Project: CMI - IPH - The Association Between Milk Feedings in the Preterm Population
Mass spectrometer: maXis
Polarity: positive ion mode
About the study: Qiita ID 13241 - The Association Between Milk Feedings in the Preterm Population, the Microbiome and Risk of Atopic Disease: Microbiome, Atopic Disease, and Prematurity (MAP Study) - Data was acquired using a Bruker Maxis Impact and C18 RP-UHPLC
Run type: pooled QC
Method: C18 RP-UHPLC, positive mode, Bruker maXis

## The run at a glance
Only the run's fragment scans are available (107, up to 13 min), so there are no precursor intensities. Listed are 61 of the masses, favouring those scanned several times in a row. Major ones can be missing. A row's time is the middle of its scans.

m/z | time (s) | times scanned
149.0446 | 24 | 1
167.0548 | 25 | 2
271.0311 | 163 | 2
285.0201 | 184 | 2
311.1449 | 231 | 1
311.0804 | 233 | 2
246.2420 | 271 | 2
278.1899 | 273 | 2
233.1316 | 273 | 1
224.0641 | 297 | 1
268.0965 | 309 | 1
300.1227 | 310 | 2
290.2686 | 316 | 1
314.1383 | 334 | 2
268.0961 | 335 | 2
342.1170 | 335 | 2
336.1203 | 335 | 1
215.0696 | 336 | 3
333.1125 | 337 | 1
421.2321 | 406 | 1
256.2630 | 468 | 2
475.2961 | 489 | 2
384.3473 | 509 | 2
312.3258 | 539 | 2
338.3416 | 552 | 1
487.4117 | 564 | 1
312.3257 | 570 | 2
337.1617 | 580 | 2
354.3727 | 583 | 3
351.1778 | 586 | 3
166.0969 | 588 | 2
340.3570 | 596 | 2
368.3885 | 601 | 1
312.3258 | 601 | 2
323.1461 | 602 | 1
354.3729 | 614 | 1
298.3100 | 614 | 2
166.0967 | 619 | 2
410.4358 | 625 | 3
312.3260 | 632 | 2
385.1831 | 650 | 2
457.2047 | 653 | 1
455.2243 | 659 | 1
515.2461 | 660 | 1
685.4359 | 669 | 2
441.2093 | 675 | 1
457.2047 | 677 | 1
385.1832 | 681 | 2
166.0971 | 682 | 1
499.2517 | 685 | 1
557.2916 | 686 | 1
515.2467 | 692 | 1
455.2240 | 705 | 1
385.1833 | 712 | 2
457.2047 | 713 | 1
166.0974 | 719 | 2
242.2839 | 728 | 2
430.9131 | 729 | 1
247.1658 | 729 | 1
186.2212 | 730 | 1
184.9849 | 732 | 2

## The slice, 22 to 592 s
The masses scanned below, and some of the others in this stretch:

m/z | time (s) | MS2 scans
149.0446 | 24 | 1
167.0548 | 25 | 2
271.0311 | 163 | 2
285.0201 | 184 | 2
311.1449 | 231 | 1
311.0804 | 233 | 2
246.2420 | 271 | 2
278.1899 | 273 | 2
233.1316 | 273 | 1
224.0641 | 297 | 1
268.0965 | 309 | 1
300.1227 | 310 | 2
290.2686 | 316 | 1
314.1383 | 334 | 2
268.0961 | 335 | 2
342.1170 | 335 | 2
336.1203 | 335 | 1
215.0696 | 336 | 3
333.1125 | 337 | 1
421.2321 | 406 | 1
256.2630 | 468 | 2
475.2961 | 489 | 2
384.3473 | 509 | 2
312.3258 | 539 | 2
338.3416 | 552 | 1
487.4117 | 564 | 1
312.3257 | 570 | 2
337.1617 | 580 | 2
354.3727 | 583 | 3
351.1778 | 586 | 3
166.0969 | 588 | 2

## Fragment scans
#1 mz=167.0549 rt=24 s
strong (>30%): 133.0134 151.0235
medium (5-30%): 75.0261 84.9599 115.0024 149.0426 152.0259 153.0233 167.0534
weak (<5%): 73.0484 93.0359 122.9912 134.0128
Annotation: Tentative composition C5H11O6+. The call may need more than this one scan. (p = 0.66).
Peak formulas, by exact mass: 115.0024: C4H3O4+; 133.0134: C4H5O5+; 151.0235: C4H7O6+; 167.0534: precursor
Candidates for C5H10O6 [M+H]+, with the chance of each: Xylonic acid, O=C(O)C(O)C(O)C(O)CO, p=22%; Xylan,Birch, OC1OC(O)C(O)C(O)C1O, p=3%; not listed, p=75%

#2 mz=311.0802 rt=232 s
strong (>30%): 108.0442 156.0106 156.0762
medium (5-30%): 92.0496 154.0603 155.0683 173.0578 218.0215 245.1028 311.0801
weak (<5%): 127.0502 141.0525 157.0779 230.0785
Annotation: Likely Sulfadimethoxine, COc1cc(NS(=O)(=O)c2ccc(N)cc2)nc(OC)n1 (C12H14N4O4S, [M+H]+). (p = 0.79).
Peak formulas, by exact mass: 92.0496: C6H6N+ (piece *c1ccc(N)cc1); 108.0442: C6H6NO+; 154.0603: C6H8N3O2+ (piece *Nc1cc(OC)nc(OC)n1); 156.0106: C6H6NO2S+ (piece *S(=O)(=O)c1ccc(N)cc1); 156.0762: C6H10N3O2+ (piece *Nc1cc(OC)nc(OC)n1); 218.0215: C6H8N3O4S+ (piece *S(=O)(=O)Nc1cc(OC)nc(OC)n1); 245.1028: C12H13N4O2+; 311.0801: precursor
Candidates for C12H14N4O4S [M+H]+, with the chance of each: Sulfadimethoxine, COc1cc(NS(=O)(=O)c2ccc(N)cc2)nc(OC)n1, p=79%; sulphamoprine, COc1cc(OC)nc(NS(=O)(=O)c2ccc(N)cc2)n1, p=9%; Sulfadoxine, COc1ncnc(NS(=O)(=O)c2ccc(N)cc2)c1OC, p=5%; not listed, p=7%

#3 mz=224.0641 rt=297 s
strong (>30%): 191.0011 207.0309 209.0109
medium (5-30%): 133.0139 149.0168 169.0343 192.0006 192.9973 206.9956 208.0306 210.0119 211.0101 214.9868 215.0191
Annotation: Likely metal adduct ion. (p = 0.54)

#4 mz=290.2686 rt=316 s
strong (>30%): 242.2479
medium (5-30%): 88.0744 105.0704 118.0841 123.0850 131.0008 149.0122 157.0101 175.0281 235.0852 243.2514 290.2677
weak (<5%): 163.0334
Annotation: Tentative composition C16H36NO3+. The call may need more than this one scan. (p = 0.75).
Peak formulas, by exact mass: 88.0744: C4H10NO+; 105.0704: C8H9+; 242.2479: C15H32NO+; 290.2677: precursor

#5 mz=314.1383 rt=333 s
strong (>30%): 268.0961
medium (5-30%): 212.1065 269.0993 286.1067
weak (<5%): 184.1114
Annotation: Likely Coumarin 314, CCOC(=O)c1cc2cc3c4c(c2oc1=O)CCCN4CCC3 (C18H19NO4, [M+H]+). (p = 0.90).
Peak formulas, by exact mass: 184.1114: C13H14N+; 212.1065: C14H14NO+; 268.0961: C16H14NO3+; 286.1067: C16H16NO4+
Candidates for C18H19NO4 [M+H]+, with the chance of each: Coumarin 314, CCOC(=O)c1cc2cc3c4c(c2oc1=O)CCCN4CCC3, p=90%; not listed, p=10%

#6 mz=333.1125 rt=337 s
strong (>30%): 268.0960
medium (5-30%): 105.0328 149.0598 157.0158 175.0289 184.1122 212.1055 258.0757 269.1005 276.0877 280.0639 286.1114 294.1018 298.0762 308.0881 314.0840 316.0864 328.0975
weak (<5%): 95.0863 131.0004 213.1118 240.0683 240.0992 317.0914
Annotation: Likely metal adduct ion. (p = 0.62)

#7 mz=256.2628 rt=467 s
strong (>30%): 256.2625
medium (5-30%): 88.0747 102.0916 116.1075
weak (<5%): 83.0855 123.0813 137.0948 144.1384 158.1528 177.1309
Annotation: Likely Palmitamide, CCCCCCCCCCCCCCCC(N)=O or a close isomer (C16H33NO, [M+H]+). (p = 0.73).
Peak formulas, by exact mass: 83.0855: C6H11+; 88.0747: C4H10NO+; 102.0916: C5H12NO+; 116.1075: C6H14NO+; 144.1384: C8H18NO+; 158.1528: C9H20NO+; 256.2625: precursor

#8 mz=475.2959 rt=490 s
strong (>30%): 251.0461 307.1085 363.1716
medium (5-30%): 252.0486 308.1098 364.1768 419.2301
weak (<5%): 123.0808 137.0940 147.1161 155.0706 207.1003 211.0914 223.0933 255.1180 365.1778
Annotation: Likely formula C28H43O4P ([M+H]+, ion C28H44O4P+). (p = 0.89). Class: Organic phosphoric acids and derivatives.
Peak formulas, by exact mass: 147.1161: C11H15+; 251.0461: C12H12O4P+; 307.1085: C16H20O4P+; 363.1716: C20H28O4P+

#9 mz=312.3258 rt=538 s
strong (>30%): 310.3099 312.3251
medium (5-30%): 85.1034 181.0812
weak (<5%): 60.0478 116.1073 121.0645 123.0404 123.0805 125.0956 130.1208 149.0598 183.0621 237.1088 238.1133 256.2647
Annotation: Tentative composition C20H42NO+.

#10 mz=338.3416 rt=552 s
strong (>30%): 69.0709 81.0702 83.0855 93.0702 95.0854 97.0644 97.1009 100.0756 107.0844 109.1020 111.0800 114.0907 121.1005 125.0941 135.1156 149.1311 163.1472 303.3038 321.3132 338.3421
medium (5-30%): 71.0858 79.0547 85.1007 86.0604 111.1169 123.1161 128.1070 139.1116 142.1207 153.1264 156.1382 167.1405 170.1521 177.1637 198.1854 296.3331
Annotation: Likely formula C22H43NO ([M+H]+, ion C22H44NO+). (p = 0.96). Class: Fatty Acyls.
Peak formulas, by exact mass: 71.0858: C5H11+; 79.0547: C6H7+; 81.0702: C6H9+; 83.0855: C6H11+; 85.1007: C6H13+; 86.0604: C4H8NO+; 93.0702: C7H9+; 95.0854: C7H11+; 97.0644: C6H9O+; 97.1009: C7H13+; 100.0756: C5H10NO+; 107.0844: C8H11+; 111.0800: C7H11O+; 111.1169: C8H15+; 114.0907: C6H12NO+; 121.1005: C9H13+; 123.1161: C9H15+; 128.1070: C7H14NO+; 135.1156: C10H15+; 139.1116: C9H15O+; 149.1311: C11H17+; 153.1264: C10H17O+; 156.1382: C9H18NO+; 163.1472: C12H19+; 177.1637: C13H21+; 198.1854: C12H24NO+; 303.3038: C22H39+; 321.3132: C22H41O+; 338.3421: precursor

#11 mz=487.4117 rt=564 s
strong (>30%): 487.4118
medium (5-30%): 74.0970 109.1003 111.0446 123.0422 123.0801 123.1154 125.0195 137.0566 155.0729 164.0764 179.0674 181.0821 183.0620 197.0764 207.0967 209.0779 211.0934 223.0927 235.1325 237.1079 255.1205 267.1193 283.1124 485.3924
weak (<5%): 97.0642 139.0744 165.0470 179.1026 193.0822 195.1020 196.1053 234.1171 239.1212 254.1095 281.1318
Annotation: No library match. Formula: undetermined. Low-mass fragments fit 111.0446 C6H7O2+, 109.1003 C8H13+, 74.0970 C4H12N+.

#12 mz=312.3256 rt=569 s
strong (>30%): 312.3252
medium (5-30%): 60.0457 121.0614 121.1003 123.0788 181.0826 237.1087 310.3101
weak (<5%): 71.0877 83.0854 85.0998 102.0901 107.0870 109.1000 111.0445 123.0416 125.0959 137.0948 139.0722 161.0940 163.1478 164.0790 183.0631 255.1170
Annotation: Likely formula C20H41NO ([M+H]+, ion C20H42NO+).

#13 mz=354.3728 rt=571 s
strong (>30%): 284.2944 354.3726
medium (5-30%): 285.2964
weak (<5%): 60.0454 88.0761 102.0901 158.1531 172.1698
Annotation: Likely formula C23H47NO ([M+H]+, ion C23H48NO+). (p = 0.97). Class: Fatty Acyls.
Peak formulas, by exact mass: 88.0761: C4H10NO+; 284.2944: C18H38NO+; 354.3726: precursor

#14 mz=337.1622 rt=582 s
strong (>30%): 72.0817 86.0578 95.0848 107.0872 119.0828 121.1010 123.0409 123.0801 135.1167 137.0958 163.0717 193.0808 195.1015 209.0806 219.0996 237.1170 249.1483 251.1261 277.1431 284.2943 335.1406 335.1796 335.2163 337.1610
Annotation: Tentative composition C18H25O6+. The call may need more than this one scan. (p = 0.66).
Peak formulas, by exact mass: 95.0848: C7H11+; 121.1010: C9H13+; 135.1167: C10H15+; 137.0958: C9H13O+; 195.1015: C11H15O3+; 209.0806: C11H13O4+; 219.0996: C13H15O3+; 249.1483: C15H21O3+; 251.1261: C14H19O4+; 277.1431: C16H21O4+; 337.1610: precursor
Candidates for C18H24O6 [M+H]+, with the chance of each: CCOC(=O)Cc1cc(O)cc(O)c1C(=O)CC1CCCC(C)O1 (in silico), p=12%; not listed, p=88%

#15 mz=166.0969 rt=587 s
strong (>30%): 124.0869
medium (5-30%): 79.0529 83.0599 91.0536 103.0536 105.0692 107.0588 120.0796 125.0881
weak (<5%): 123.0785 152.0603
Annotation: Tentative composition C8H12N3O+. (p = 0.63).
Peak formulas, by exact mass: 79.0529: C6H7+; 83.0599: C4H7N2+; 91.0536: C7H7+; 124.0869: C6H10N3+

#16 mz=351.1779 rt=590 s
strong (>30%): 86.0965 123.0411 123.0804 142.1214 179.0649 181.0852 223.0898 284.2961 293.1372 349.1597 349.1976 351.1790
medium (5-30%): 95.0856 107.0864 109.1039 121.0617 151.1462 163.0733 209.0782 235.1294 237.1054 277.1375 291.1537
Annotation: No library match. Formula: undetermined. Low-mass fragments fit 95.0856 C7H11+, 86.0965 C5H12N+.

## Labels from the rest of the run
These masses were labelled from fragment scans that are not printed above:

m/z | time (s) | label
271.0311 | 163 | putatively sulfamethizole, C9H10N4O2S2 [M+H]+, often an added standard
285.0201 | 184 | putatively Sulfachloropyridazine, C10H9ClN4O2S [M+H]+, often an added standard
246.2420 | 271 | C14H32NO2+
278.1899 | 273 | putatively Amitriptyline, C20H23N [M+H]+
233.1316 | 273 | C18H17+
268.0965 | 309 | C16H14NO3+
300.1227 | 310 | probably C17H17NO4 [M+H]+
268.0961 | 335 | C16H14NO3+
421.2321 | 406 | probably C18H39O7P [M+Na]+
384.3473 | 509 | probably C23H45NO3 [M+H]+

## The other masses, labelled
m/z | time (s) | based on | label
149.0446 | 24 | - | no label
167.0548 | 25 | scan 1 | tentatively C5H11O6+
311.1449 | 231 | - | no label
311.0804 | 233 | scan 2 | likely Sulfadimethoxine, C12H14N4O4S [M+H]+, often an added standard
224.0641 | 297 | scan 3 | probably a metal adduct ion
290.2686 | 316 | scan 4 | tentatively C16H36NO3+
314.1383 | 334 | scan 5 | likely Coumarin 314, C18H19NO4 [M+H]+, usually a lab contaminant
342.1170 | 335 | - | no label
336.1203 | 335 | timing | probably [M+Na]+ of the molecule that gives 314.1383 (likely Coumarin 314), usually a lab contaminant
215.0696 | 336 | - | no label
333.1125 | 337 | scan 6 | probably a metal adduct ion
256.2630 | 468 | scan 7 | likely Palmitamide or an isomer, C16H33NO [M+H]+, usually a lab contaminant
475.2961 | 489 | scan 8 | probably C28H43O4P [M+H]+
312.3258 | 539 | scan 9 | tentatively C20H42NO+
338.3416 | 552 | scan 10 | probably C22H43NO [M+H]+
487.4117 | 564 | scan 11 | no label
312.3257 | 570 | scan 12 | probably C20H41NO [M+H]+
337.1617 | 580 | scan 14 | tentatively C18H25O6+
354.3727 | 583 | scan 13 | probably C23H47NO [M+H]+
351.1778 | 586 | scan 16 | no label
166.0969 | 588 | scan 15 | tentatively C8H12N3O+

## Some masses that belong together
- At 334 s, 2 masses probably come from one molecule, likely Coumarin 314 (C18H19NO4), usually a lab contaminant: 314.1383 [M+H]+ and 336.1203 [M+Na]+.